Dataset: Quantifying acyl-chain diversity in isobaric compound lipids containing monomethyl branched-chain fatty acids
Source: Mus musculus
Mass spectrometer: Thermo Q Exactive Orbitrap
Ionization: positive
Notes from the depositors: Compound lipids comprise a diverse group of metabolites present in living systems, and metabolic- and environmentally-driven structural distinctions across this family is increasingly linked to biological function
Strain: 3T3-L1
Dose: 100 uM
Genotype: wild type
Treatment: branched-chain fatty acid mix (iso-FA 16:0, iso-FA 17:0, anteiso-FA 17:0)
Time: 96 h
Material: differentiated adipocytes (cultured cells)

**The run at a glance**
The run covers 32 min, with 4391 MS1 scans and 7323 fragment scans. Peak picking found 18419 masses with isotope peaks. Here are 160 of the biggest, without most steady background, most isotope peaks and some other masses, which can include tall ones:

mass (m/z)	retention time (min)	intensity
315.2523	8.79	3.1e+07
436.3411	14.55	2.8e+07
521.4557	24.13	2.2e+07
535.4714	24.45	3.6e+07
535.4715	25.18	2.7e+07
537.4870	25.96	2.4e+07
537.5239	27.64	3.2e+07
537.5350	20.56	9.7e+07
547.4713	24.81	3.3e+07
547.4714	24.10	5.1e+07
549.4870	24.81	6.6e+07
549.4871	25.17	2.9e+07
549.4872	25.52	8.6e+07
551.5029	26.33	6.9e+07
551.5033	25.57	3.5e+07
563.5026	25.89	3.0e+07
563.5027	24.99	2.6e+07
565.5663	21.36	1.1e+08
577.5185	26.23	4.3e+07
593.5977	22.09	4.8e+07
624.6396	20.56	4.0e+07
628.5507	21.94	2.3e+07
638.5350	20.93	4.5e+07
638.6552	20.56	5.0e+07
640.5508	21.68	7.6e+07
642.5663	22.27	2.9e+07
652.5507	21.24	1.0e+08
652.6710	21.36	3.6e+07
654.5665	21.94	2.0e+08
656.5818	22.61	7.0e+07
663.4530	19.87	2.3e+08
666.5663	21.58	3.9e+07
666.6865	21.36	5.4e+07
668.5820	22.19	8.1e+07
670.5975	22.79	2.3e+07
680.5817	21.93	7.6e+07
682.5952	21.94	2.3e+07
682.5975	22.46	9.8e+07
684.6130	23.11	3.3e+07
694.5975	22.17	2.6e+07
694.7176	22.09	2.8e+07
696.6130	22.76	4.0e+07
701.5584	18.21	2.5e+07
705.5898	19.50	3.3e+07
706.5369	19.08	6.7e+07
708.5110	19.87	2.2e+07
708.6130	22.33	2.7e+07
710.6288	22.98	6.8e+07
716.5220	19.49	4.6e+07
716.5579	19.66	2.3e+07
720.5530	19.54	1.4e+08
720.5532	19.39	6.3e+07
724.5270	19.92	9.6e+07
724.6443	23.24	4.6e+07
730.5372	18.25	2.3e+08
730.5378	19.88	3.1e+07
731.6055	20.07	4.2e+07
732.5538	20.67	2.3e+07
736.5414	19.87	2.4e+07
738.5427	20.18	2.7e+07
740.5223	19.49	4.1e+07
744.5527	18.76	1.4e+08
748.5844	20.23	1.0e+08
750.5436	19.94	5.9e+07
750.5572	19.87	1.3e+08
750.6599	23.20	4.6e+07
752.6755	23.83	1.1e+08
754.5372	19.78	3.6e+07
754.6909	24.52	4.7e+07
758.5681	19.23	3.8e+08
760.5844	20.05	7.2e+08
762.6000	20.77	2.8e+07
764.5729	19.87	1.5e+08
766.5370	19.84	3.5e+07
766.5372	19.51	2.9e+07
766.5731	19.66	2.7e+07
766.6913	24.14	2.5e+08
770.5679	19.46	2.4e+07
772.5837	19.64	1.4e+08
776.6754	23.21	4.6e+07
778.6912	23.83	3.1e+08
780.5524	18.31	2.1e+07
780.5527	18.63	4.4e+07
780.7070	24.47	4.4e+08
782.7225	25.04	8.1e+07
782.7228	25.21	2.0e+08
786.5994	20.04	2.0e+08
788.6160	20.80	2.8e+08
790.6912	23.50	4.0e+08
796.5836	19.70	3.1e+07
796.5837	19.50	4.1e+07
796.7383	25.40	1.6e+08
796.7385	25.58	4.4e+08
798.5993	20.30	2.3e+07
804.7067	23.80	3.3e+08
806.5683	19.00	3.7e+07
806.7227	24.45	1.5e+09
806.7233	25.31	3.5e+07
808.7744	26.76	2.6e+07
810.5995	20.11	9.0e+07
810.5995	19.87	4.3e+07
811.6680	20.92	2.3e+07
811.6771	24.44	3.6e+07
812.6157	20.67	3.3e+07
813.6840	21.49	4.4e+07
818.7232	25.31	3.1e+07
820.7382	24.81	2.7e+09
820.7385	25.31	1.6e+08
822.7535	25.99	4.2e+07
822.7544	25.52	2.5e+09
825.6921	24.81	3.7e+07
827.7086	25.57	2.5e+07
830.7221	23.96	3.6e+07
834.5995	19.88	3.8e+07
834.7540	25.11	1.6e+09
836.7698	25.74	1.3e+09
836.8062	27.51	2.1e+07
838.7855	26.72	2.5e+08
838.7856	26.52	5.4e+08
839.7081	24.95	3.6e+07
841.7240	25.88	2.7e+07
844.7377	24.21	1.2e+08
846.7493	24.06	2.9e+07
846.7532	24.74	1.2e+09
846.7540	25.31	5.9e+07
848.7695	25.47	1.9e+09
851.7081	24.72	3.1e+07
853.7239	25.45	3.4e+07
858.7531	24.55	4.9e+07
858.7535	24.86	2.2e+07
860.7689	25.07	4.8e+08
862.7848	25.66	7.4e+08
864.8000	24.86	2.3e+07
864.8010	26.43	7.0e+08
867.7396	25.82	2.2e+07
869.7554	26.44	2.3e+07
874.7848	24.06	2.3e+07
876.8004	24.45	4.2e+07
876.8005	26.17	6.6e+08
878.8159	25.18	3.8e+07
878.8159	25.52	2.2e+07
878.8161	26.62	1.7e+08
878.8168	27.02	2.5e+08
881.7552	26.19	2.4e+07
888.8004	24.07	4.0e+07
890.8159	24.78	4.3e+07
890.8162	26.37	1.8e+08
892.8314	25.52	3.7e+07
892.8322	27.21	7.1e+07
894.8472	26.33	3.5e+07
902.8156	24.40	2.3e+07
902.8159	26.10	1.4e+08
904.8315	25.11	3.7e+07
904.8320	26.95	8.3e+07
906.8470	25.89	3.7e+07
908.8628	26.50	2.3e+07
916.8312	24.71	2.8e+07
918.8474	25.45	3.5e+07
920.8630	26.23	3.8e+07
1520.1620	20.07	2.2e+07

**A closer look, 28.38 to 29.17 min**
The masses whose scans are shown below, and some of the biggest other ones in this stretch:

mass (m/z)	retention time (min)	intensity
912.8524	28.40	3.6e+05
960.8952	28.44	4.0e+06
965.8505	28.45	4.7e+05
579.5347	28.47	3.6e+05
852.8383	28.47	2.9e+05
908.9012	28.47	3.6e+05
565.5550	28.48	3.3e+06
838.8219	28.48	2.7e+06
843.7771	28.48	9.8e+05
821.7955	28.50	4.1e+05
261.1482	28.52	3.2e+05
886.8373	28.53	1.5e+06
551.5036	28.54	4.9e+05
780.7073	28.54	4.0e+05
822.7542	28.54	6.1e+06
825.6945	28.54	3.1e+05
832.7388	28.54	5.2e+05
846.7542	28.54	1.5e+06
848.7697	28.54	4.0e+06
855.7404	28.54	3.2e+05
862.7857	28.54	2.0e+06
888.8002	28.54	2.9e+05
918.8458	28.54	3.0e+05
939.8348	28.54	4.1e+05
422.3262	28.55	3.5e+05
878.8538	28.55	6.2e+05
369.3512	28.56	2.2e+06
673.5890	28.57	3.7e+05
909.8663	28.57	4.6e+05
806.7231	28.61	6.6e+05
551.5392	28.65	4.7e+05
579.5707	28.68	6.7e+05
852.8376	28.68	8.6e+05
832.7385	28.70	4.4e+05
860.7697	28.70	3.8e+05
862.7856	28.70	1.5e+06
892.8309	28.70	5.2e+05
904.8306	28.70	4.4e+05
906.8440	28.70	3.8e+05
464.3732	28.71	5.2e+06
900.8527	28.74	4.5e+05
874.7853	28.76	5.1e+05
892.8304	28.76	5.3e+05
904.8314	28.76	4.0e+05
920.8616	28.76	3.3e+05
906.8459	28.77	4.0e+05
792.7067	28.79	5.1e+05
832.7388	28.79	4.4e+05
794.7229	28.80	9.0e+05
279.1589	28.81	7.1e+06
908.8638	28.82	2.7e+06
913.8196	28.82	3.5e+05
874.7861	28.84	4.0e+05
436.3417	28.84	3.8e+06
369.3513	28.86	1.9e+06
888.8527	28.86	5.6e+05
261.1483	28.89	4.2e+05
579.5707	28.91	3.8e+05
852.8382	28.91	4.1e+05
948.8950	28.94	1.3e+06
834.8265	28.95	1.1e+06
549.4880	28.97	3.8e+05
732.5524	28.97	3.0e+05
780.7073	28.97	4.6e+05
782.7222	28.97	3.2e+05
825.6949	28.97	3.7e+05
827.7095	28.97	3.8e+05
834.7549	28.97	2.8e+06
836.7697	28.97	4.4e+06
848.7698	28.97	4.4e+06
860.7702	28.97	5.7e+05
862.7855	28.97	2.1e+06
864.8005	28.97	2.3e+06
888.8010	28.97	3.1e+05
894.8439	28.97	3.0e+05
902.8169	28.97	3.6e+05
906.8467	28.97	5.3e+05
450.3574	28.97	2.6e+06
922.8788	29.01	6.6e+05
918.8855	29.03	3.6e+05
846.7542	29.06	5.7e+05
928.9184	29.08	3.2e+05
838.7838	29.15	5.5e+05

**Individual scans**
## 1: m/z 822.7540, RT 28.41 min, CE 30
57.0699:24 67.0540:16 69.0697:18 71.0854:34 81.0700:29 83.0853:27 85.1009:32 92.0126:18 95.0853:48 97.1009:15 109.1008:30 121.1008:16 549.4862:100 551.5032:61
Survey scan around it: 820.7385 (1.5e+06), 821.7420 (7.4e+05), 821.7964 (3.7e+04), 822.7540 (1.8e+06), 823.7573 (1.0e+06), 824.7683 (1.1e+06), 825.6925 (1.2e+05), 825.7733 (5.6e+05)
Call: Lipid: TG 48:1 (C51H96O6, [M+NH4]+). Sum composition; the individual chains are not resolved.
Peak formulas, by exact mass:
  57.0699 C4H9+
  67.0540 C5H7+
  69.0697 C5H9+
  71.0854 C5H11+
  81.0700 C6H9+
  83.0853 C6H11+
  85.1009 C6H13+
  95.0853 C7H11+
  97.1009 C7H13+
  109.1008 C8H13+
  121.1008 C9H13+
  549.4862 C35H65O4+
  551.5032 C35H67O4+

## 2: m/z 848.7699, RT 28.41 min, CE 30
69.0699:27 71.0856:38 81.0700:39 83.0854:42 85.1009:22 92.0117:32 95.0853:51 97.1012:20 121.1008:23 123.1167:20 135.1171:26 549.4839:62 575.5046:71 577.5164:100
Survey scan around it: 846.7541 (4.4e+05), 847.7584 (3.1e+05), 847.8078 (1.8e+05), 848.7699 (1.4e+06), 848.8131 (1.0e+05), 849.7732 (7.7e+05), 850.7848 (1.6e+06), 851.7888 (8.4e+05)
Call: [M+NH4]+ of TG 50:2, C53H98O6 (rule-based lipid annotation).
Peak formulas, by exact mass:
  69.0699 C5H9+
  71.0856 C5H11+
  81.0700 C6H9+
  83.0854 C6H11+
  85.1009 C6H13+
  95.0853 C7H11+
  97.1012 C7H13+
  121.1008 C9H13+
  123.1167 C9H15+
  135.1171 C10H15+
  577.5164 C37H69O4+

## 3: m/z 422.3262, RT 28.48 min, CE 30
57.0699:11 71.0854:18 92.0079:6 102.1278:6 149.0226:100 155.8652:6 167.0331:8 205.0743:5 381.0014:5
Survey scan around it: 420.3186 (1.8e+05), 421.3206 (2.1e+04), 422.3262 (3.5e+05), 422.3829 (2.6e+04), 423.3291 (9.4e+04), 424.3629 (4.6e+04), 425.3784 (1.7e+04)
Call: C25H44NO4+; most likely C25H40O4 as [M+NH4]+. No structure assigned. Confidence 0.93. Class: Benzene and substituted derivatives.
Peak formulas, by exact mass:
  57.0699 C4H9+
  71.0854 C5H11+
  149.0226 C8H5O3+
  167.0331 C8H7O4+

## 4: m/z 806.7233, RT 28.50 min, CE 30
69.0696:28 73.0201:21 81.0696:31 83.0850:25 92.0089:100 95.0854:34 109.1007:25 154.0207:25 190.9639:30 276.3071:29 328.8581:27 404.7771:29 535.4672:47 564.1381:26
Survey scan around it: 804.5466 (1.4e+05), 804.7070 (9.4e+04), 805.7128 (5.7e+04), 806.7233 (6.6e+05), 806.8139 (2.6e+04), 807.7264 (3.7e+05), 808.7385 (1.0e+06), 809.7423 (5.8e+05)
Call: Tentative composition C50H96NO6+. Much of the strong signal is not assigned to this ion.

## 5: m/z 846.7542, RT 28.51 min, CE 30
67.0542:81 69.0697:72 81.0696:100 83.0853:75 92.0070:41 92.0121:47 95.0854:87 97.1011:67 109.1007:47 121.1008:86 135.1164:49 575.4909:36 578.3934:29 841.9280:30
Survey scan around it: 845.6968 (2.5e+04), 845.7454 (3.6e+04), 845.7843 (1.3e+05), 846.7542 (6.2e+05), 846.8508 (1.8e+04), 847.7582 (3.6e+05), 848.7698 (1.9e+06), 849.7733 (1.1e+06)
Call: Composition C53H100NO6+; not identified further. Confidence 0.99.
Peak formulas, by exact mass:
  67.0542 C5H7+
  69.0697 C5H9+
  81.0696 C6H9+
  83.0853 C6H11+
  95.0854 C7H11+
  97.1011 C7H13+
  109.1007 C8H13+
  121.1008 C9H13+
  135.1164 C10H15+
  575.4909 C36H65NO4+•

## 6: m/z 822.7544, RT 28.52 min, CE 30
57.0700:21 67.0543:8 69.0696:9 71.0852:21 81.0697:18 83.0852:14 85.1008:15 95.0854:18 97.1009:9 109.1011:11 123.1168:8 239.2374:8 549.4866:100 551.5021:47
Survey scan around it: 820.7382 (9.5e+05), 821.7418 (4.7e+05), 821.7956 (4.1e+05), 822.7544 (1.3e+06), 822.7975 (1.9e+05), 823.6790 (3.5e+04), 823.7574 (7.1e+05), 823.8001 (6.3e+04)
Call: Lipid: TG 48:1 (C51H96O6, [M+NH4]+).
Peak formulas, by exact mass:
  57.0700 C4H9+
  67.0543 C5H7+
  69.0696 C5H9+
  71.0852 C5H11+
  81.0697 C6H9+
  83.0852 C6H11+
  85.1008 C6H13+
  95.0854 C7H11+
  97.1009 C7H13+
  109.1011 C8H13+
  123.1168 C9H15+
  549.4866 C35H65O4+
  551.5021 C35H67O4+

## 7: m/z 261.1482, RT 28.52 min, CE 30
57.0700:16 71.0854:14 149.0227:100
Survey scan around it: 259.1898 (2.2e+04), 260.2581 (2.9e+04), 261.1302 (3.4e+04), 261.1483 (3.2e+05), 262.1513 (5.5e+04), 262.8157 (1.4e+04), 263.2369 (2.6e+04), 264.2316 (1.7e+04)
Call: Composition C16H21O3+; not identified further. Confidence 1.00. Class: Benzene and substituted derivatives.
Peak formulas, by exact mass:
  57.0700 C4H9+
  71.0854 C5H11+
  149.0227 C8H5O3+

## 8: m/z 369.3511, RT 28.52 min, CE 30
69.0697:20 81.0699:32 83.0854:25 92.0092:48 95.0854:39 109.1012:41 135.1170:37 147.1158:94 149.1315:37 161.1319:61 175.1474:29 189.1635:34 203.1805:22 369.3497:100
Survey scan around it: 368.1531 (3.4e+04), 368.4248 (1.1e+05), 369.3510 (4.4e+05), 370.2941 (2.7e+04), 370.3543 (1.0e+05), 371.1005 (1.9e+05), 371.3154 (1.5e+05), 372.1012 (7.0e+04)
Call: Composition C27H45+; not identified further. Confidence 1.00. Class: Steroids and steroid derivatives.
Possible structures (probability):
  Cholestan-3-One, CC(C)CCCC(C)C1CCC2C3CCC4CC(=O)CCC4(C)C3CCC12C as [M+H-H2O]+ (0.18)
  5-beta-cholestan-3-beta,6-beta-diol, CC(C)CCCC(C)C1CCC2C3CC(O)C4CC(O)CCC4(C)C3CCC12C as [M+H-2H2O]+ (0.07)
  5beta-cholestane-3alpha,7alpha-diol, CC(C)CCCC(C)C1CCC2C3C(O)CC4CC(O)CCC4(C)C3CCC12C as [M+H-2H2O]+ (0.06)
  5alpha-Hydroxycholesterol, CC(C)CCCC(C)C1CCC2C3CCC4(O)CC(O)CCC4(C)C3CCC12C as [M+H-2H2O]+ (0.06)
  CC(C)CCCC(C)C1CCC2C3CCC4CC(O)CC(O)C4(C)C3CCC12C as [M+H-2H2O]+ (0.05)
  none of these (0.58)
Peak formulas, by exact mass:
  69.0697 C5H9+
  81.0699 C6H9+
  83.0854 C6H11+
  95.0854 C7H11+
  109.1012 C8H13+
  135.1170 C10H15+
  147.1158 C11H15+
  149.1315 C11H17+
  161.1319 C12H17+
  175.1474 C13H19+
  189.1635 C14H21+
  369.3497 precursor

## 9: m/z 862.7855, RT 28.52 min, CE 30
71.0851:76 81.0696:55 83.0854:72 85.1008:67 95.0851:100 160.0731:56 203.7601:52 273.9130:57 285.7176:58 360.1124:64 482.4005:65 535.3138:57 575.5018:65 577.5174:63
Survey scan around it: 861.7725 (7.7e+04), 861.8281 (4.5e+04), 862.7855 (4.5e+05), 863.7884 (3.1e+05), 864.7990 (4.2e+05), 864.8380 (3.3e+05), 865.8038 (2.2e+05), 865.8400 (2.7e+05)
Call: [M+NH4]+ of TG 51:2, C54H100O6 (rule-based lipid annotation). Only the total of carbons and double bonds is known.
Peak formulas, by exact mass:
  71.0851 C5H11+
  81.0696 C6H9+
  83.0854 C6H11+
  85.1008 C6H13+
  95.0851 C7H11+
  575.5018 C37H67O4+
  577.5174 C37H69O4+

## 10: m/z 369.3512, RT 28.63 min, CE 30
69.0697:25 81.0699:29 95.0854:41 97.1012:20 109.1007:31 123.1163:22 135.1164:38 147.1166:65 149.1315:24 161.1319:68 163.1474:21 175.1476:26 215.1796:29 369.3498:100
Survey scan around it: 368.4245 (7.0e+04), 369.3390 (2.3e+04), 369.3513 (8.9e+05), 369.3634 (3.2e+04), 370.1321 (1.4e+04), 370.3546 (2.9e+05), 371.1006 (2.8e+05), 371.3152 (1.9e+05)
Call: Composition C27H45+; not identified further. Confidence 1.00. Class: Steroids and steroid derivatives.
Peak formulas, by exact mass:
  69.0697 C5H9+
  81.0699 C6H9+
  95.0854 C7H11+
  97.1012 C7H13+
  109.1007 C8H13+
  123.1163 C9H15+
  135.1164 C10H15+
  147.1166 C11H15+
  149.1315 C11H17+
  161.1319 C12H17+
  163.1474 C12H19+
  175.1476 C13H19+
  215.1796 C16H23+
  369.3498 precursor

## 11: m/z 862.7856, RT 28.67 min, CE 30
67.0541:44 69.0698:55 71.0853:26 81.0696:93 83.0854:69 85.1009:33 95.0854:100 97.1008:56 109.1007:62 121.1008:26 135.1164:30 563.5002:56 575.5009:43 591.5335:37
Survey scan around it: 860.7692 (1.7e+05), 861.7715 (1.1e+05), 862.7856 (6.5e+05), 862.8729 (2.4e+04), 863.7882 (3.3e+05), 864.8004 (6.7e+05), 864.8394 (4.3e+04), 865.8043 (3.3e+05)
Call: Composition C54H104NO6+; not identified further. Confidence 1.00. Class: Glycerolipids.
Peak formulas, by exact mass:
  67.0541 C5H7+
  69.0698 C5H9+
  71.0853 C5H11+
  81.0696 C6H9+
  83.0854 C6H11+
  85.1009 C6H13+
  95.0854 C7H11+
  97.1008 C7H13+
  109.1007 C8H13+
  121.1008 C9H13+
  135.1164 C10H15+
  563.5002 C36H67O4+
  575.5009 C37H67O4+
  591.5335 C38H71O4+

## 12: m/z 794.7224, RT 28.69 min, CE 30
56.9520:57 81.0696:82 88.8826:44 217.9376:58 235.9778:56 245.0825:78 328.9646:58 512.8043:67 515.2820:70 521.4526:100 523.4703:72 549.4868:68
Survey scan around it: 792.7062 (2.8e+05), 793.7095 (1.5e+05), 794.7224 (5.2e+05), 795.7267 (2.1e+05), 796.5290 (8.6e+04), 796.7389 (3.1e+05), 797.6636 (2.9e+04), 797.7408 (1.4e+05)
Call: Composition C49H96NO6+; not identified further. Much of the strong signal is not assigned to this ion.

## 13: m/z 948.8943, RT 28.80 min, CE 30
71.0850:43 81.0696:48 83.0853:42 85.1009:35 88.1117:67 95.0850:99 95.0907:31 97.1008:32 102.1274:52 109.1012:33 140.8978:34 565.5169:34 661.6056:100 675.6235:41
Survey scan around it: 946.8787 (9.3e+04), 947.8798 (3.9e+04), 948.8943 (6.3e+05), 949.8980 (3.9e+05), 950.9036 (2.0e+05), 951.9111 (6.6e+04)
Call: Composition C60H118NO6+; not identified further. Confidence 1.00. Class: Glycerolipids.
Peak formulas, by exact mass:
  71.0850 C5H11+
  81.0696 C6H9+
  83.0853 C6H11+
  85.1009 C6H13+
  95.0850 C7H11+
  97.1008 C7H13+
  109.1012 C8H13+
  565.5169 C36H69O4+

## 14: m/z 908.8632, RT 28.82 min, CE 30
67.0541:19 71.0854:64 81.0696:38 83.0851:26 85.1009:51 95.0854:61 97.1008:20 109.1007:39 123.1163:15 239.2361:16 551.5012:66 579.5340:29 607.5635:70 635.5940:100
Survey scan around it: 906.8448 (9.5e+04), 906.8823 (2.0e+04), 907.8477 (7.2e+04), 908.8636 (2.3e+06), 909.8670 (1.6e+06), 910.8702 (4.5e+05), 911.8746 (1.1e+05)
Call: Composition C57H114NO6+; not identified further. Confidence 1.00. Class: Glycerolipids.
Peak formulas, by exact mass:
  67.0541 C5H7+
  71.0854 C5H11+
  81.0696 C6H9+
  83.0851 C6H11+
  85.1009 C6H13+
  95.0854 C7H11+
  97.1008 C7H13+
  109.1007 C8H13+
  123.1163 C9H15+
  239.2361 C16H31O+
  551.5012 C35H67O4+
  579.5340 C37H71O4+
  607.5635 C39H75O4+
  635.5940 C41H79O4+

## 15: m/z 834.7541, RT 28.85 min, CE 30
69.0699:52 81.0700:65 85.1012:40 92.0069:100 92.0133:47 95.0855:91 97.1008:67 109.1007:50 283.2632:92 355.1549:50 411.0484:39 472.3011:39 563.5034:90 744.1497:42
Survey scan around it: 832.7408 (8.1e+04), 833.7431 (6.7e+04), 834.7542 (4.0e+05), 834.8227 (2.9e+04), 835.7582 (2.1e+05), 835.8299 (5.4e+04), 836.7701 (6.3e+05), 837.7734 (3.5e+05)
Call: Composition C52H100NO6+; not identified further. Confidence 1.00. Class: Glycerolipids.
Peak formulas, by exact mass:
  69.0699 C5H9+
  81.0700 C6H9+
  85.1012 C6H13+
  95.0855 C7H11+
  97.1008 C7H13+
  109.1007 C8H13+
  283.2632 C18H35O2+
  563.5034 C36H67O4+

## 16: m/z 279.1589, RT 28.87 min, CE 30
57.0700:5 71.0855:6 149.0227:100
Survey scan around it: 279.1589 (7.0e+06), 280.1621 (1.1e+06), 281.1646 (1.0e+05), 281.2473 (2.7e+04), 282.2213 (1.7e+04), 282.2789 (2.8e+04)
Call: Tentatively MEHP, CCCCC(CC)COC(=O)c1ccccc1C(=O)O (C16H22O4, [M+H]+). Confidence 0.67. Class: Benzene and substituted derivatives.
Possible structures for C16H22O4 [M+H]+ (probability):
  MEHP, CCCCC(CC)COC(=O)c1ccccc1C(=O)O (0.67)
  Octyl hydrogen phthalate, CCCCCCCCOC(=O)c1ccccc1C(=O)O (0.04)
  none of these (0.29)
Peak formulas, by exact mass:
  57.0700 C4H9+
  71.0855 C5H11+
  149.0227 C8H5O3+

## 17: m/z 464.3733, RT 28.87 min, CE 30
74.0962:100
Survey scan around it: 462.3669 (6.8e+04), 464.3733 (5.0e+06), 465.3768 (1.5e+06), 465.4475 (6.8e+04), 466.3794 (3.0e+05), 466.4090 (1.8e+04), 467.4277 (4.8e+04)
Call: Tentative composition C28H50NO4+. Confidence 0.78.
Peak formulas, by exact mass:
  74.0962 C4H12N+

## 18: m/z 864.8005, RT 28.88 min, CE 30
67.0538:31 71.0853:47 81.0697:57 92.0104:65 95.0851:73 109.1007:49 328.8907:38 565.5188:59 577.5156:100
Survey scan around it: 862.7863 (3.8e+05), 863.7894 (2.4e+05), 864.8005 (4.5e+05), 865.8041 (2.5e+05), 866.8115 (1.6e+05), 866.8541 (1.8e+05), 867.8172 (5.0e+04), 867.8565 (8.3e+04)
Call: Tentative composition C54H106NO6+.
Peak formulas, by exact mass:
  67.0538 C5H7+
  71.0853 C5H11+
  81.0697 C6H9+
  95.0851 C7H11+
  109.1007 C8H13+
  565.5188 C36H69O4+
  577.5156 C37H69O4+

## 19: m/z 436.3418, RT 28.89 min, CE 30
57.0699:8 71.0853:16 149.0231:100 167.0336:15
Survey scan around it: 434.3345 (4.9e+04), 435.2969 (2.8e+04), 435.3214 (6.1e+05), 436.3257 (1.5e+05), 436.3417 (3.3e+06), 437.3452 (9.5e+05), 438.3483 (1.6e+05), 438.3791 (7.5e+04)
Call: C26H46NO4+; most likely C26H42O4 as [M+NH4]+. No structure assigned. Confidence 0.93. Class: Benzene and substituted derivatives.
Possible structures for C26H42O4 [M+NH4]+ (probability):
  Dinonyl phthalate, CCCCCCCCCOC(=O)c1ccccc1C(=O)OCCCCCCCCC (0.11)
  Octyl decyl phthalate, CCCCCCCCCCOC(=O)c1ccccc1C(=O)OCCCCCCCC (0.05)
  1-O-heptyl 2-O-undecyl benzene-1,2-dicarboxylate, CCCCCCCCCCCOC(=O)c1ccccc1C(=O)OCCCCCCC (0.04)
  bis(2-ethylheptyl) benzene-1,2-dicarboxylate, CCCCCC(CC)COC(=O)c1ccccc1C(=O)OCC(CC)CCCCC (0.03)
  none of these (0.77)
Peak formulas, by exact mass:
  57.0699 C4H9+
  71.0853 C5H11+
  149.0231 C8H5O3+
  167.0336 C8H7O4+

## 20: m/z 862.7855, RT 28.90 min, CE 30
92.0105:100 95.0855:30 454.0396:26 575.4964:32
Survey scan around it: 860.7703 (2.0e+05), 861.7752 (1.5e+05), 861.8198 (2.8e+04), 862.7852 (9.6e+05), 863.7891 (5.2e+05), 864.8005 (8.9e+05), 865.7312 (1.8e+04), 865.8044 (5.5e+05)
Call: Tentative composition C54H104NO6+.
Peak formulas, by exact mass:
  95.0855 C7H11+

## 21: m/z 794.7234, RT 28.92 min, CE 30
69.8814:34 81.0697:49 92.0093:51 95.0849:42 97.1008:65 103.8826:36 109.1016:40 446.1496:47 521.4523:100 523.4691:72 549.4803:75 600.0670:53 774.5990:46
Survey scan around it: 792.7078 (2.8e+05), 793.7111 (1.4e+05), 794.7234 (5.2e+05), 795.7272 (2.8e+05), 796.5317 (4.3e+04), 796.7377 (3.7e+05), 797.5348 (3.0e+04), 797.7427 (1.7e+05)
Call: Composition C49H96NO6+; not identified further.

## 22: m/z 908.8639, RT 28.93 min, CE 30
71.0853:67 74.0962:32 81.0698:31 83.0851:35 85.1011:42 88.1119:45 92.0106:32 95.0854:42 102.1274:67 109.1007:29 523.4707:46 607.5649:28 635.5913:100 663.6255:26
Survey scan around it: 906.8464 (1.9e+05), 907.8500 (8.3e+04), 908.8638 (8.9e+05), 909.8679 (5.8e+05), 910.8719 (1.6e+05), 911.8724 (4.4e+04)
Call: Tentative composition C57H114NO6+. Confidence 0.84.
Peak formulas, by exact mass:
  71.0853 C5H11+
  81.0698 C6H9+
  83.0851 C6H11+
  85.1011 C6H13+
  95.0854 C7H11+
  109.1007 C8H13+
  523.4707 C33H63O4+
  607.5649 C39H75O4+
  663.6255 C43H83O4+

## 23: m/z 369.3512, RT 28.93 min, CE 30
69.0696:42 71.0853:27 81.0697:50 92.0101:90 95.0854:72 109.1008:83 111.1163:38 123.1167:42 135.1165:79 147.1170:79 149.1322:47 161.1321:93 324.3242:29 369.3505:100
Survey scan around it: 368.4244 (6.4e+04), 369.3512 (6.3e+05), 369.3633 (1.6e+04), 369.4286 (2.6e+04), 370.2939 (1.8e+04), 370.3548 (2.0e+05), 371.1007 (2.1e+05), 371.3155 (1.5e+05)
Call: Tentatively 5-beta-cholestan-3-beta,6-beta-diol, CC(C)CCCC(C)C1CCC2C3CC(O)C4CC(O)CCC4(C)C3CCC12C or a related isomer (C27H48O2, [M+H-2H2O]+). Confidence 0.65. Class: Steroids and steroid derivatives.
Peak formulas, by exact mass:
  69.0696 C5H9+
  71.0853 C5H11+
  81.0697 C6H9+
  95.0854 C7H11+
  109.1008 C8H13+
  111.1163 C8H15+
  123.1167 C9H15+
  135.1165 C10H15+
  147.1170 C11H15+
  149.1322 C11H17+
  161.1321 C12H17+
  369.3505 precursor

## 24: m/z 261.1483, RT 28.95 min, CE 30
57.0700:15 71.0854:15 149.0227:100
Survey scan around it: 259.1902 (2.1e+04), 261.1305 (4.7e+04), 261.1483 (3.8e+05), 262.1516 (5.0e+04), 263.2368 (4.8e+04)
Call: Composition C16H21O3+; not identified further. Confidence 1.00.
Peak formulas, by exact mass:
  57.0700 C4H9+
  71.0854 C5H11+
  149.0227 C8H5O3+

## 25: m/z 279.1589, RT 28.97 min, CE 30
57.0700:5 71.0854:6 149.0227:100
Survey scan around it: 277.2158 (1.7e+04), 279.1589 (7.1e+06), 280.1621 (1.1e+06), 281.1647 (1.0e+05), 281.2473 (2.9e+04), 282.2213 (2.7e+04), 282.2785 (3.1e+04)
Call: Tentatively MEHP, CCCCC(CC)COC(=O)c1ccccc1C(=O)O (C16H22O4, [M+H]+). Confidence 0.66. Class: Benzene and substituted derivatives.
Possible structures for C16H22O4 [M+H]+ (probability):
  MEHP, CCCCC(CC)COC(=O)c1ccccc1C(=O)O (0.66)
  Octyl hydrogen phthalate, CCCCCCCCOC(=O)c1ccccc1C(=O)O (0.04)
  none of these (0.30)
Peak formulas, by exact mass:
  57.0700 C4H9+
  71.0854 C5H11+
  149.0227 C8H5O3+

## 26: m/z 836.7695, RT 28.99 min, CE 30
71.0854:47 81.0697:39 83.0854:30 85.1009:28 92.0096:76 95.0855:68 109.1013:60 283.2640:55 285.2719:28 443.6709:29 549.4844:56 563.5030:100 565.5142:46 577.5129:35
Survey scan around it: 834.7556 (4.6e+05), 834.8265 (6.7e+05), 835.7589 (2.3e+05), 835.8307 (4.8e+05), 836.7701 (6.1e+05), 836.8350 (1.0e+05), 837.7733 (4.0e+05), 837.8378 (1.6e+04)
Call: Composition C52H102NO6+; not identified further. Confidence 1.00. Class: Glycerolipids.
Peak formulas, by exact mass:
  71.0854 C5H11+
  81.0697 C6H9+
  83.0854 C6H11+
  85.1009 C6H13+
  95.0855 C7H11+
  109.1013 C8H13+
  549.4844 C35H65O4+
  563.5030 C36H67O4+

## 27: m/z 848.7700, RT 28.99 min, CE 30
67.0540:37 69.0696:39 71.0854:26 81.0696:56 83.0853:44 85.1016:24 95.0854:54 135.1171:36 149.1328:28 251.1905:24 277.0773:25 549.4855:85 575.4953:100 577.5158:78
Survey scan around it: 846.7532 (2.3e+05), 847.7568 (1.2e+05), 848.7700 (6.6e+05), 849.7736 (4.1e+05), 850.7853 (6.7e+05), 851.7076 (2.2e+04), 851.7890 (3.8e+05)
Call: Composition C53H102NO6+; not identified further. Confidence 1.00. Class: Glycerolipids.
Peak formulas, by exact mass:
  67.0540 C5H7+
  69.0696 C5H9+
  71.0854 C5H11+
  81.0696 C6H9+
  83.0853 C6H11+
  85.1016 C6H13+
  95.0854 C7H11+
  135.1171 C10H15+
  149.1328 C11H17+
  549.4855 C35H65O4+
  577.5158 C37H69O4+

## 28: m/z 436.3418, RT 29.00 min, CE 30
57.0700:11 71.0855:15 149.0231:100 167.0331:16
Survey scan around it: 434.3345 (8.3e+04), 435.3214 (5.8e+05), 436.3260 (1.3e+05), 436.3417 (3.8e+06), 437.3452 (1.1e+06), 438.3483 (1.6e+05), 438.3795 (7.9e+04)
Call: C26H46NO4+; most likely C26H42O4 as [M+NH4]+. No structure assigned. Confidence 0.93. Class: Benzene and substituted derivatives.
Possible structures for C26H42O4 [M+NH4]+ (probability):
  Dinonyl phthalate, CCCCCCCCCOC(=O)c1ccccc1C(=O)OCCCCCCCCC (0.11)
  Octyl decyl phthalate, CCCCCCCCCCOC(=O)c1ccccc1C(=O)OCCCCCCCC (0.05)
  1-O-heptyl 2-O-undecyl benzene-1,2-dicarboxylate, CCCCCCCCCCCOC(=O)c1ccccc1C(=O)OCCCCCCC (0.04)
  bis(2-ethylheptyl) benzene-1,2-dicarboxylate, CCCCCC(CC)COC(=O)c1ccccc1C(=O)OCC(CC)CCCCC (0.03)
  none of these (0.77)
Peak formulas, by exact mass:
  57.0700 C4H9+
  71.0855 C5H11+
  149.0231 C8H5O3+
  167.0331 C8H7O4+

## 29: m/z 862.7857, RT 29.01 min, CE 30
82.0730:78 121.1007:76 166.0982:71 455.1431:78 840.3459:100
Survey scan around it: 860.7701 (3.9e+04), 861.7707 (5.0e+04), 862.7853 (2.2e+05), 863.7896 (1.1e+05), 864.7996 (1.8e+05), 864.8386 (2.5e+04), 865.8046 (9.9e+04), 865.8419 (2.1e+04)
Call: Tentative composition C54H104NO6+.

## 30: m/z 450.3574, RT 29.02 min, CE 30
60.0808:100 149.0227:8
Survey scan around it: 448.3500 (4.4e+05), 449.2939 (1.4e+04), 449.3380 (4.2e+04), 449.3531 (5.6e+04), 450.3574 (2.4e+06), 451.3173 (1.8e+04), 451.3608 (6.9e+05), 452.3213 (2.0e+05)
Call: Composition C27H48NO4+; not identified further. Confidence 0.97.
Peak formulas, by exact mass:
  60.0808 C3H10N+
  149.0227 C8H5O3+

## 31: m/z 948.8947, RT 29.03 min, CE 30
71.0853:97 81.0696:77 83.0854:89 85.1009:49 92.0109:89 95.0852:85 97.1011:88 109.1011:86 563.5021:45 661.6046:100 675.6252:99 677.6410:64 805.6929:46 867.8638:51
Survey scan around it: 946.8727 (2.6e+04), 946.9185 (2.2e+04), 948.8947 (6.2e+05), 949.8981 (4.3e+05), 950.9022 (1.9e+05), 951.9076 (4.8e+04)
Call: Composition C60H118NO6+; not identified further. Confidence 0.99.
Peak formulas, by exact mass:
  71.0853 C5H11+
  81.0696 C6H9+
  83.0854 C6H11+
  85.1009 C6H13+
  95.0852 C7H11+
  97.1011 C7H13+
  109.1011 C8H13+
  563.5021 C36H67O4+
  675.6252 C44H83O4+
  677.6410 C44H85O4+

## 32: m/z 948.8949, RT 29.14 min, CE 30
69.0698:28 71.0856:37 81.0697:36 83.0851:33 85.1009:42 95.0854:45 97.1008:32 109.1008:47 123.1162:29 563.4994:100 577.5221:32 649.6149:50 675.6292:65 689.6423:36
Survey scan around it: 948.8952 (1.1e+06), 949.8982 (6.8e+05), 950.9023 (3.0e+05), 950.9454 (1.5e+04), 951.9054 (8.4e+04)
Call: Composition C60H118NO6+; not identified further. Confidence 0.98. Class: Glycerolipids.
Peak formulas, by exact mass:
  69.0698 C5H9+
  71.0856 C5H11+
  81.0697 C6H9+
  83.0851 C6H11+
  85.1009 C6H13+
  95.0854 C7H11+
  97.1008 C7H13+
  109.1008 C8H13+
  123.1162 C9H15+
  675.6292 C44H83O4+
  689.6423 C45H85O4+

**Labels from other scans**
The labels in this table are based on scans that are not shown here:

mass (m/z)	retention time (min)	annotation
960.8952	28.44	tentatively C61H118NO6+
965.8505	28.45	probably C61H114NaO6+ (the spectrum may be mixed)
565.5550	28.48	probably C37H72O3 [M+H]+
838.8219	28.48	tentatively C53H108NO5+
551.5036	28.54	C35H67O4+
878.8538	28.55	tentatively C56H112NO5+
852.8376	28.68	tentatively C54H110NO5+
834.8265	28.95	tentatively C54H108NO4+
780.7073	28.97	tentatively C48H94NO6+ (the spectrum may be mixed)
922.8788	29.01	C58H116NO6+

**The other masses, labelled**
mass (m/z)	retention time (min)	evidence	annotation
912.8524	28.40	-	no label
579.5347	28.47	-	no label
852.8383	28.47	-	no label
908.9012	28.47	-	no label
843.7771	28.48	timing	probably [M+Na]+ of the molecule that gives 838.8219 (tentatively C53H104O5)
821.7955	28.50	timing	probably [M+H]+ of the molecule that gives 838.8219 (tentatively C53H104O5)
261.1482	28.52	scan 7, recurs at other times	C16H21O3+ (perhaps background, or a peak's tail)
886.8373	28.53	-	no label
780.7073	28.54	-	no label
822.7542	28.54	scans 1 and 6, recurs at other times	TG 48:1, C51H96O6 [M+NH4]+ (perhaps background, or a peak's tail)
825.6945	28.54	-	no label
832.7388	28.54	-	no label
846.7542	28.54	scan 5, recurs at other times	C53H100NO6+ (perhaps background, or a peak's tail)
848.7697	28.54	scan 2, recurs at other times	TG 50:2, C53H98O6 [M+NH4]+ (perhaps background, or a peak's tail)
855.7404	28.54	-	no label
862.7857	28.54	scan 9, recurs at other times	TG 51:2, C54H100O6 [M+NH4]+ (perhaps background, or a peak's tail)
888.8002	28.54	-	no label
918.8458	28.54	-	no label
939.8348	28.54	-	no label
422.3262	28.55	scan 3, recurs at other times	probably C25H40O4 [M+NH4]+ (perhaps background, or a peak's tail)
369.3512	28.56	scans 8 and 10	C27H45+
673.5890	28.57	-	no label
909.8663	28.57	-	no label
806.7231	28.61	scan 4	tentatively C50H96NO6+ (the spectrum may be mixed)
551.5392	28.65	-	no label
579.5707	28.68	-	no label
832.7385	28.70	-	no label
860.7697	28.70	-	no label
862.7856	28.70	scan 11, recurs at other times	C54H104NO6+ (perhaps background, or a peak's tail)
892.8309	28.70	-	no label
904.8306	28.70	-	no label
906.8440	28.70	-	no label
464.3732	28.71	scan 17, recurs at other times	tentatively C28H50NO4+ (perhaps background, or a peak's tail)
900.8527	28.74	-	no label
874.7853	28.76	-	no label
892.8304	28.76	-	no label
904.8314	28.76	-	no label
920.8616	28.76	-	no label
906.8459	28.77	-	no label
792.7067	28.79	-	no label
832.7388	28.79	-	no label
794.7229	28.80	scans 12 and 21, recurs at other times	probably C49H96NO6+ (the spectrum may be mixed) (perhaps background, or a peak's tail)
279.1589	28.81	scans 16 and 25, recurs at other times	tentatively MEHP, C16H22O4 [M+H]+, usually a lab contaminant (perhaps background, or a peak's tail)
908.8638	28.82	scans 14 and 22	C57H114NO6+
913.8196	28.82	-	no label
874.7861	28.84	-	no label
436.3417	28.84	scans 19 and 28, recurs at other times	probably C26H42O4 [M+NH4]+ (perhaps background, or a peak's tail)
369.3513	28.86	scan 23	tentatively 5-beta-cholestan-3-beta,6-beta-diol or an isomer, C27H48O2 [M+H-2H2O]+
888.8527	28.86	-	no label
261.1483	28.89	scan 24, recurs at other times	C16H21O3+ (perhaps background, or a peak's tail)
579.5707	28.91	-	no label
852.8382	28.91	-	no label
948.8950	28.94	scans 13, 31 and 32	C60H118NO6+
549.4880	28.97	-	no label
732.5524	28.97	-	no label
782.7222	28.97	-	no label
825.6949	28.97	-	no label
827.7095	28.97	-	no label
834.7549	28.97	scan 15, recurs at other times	C52H100NO6+ (perhaps background, or a peak's tail)
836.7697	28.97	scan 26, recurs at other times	C52H102NO6+ (perhaps background, or a peak's tail)
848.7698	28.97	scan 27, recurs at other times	C53H102NO6+ (perhaps background, or a peak's tail)
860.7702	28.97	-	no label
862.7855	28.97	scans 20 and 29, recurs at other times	tentatively C54H104NO6+ (perhaps background, or a peak's tail)
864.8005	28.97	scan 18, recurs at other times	tentatively C54H106NO6+ (perhaps background, or a peak's tail)
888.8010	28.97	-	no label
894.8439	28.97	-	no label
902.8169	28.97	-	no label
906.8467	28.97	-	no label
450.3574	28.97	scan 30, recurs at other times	C27H48NO4+ (perhaps background, or a peak's tail)
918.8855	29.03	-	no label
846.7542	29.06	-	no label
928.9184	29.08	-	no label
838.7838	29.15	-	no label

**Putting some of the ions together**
- At 28.48 min, 3 masses probably come from one molecule, C53H104O5: 838.8219 [M+NH4]+, 821.7955 [M+H]+ and 843.7771 [M+Na]+.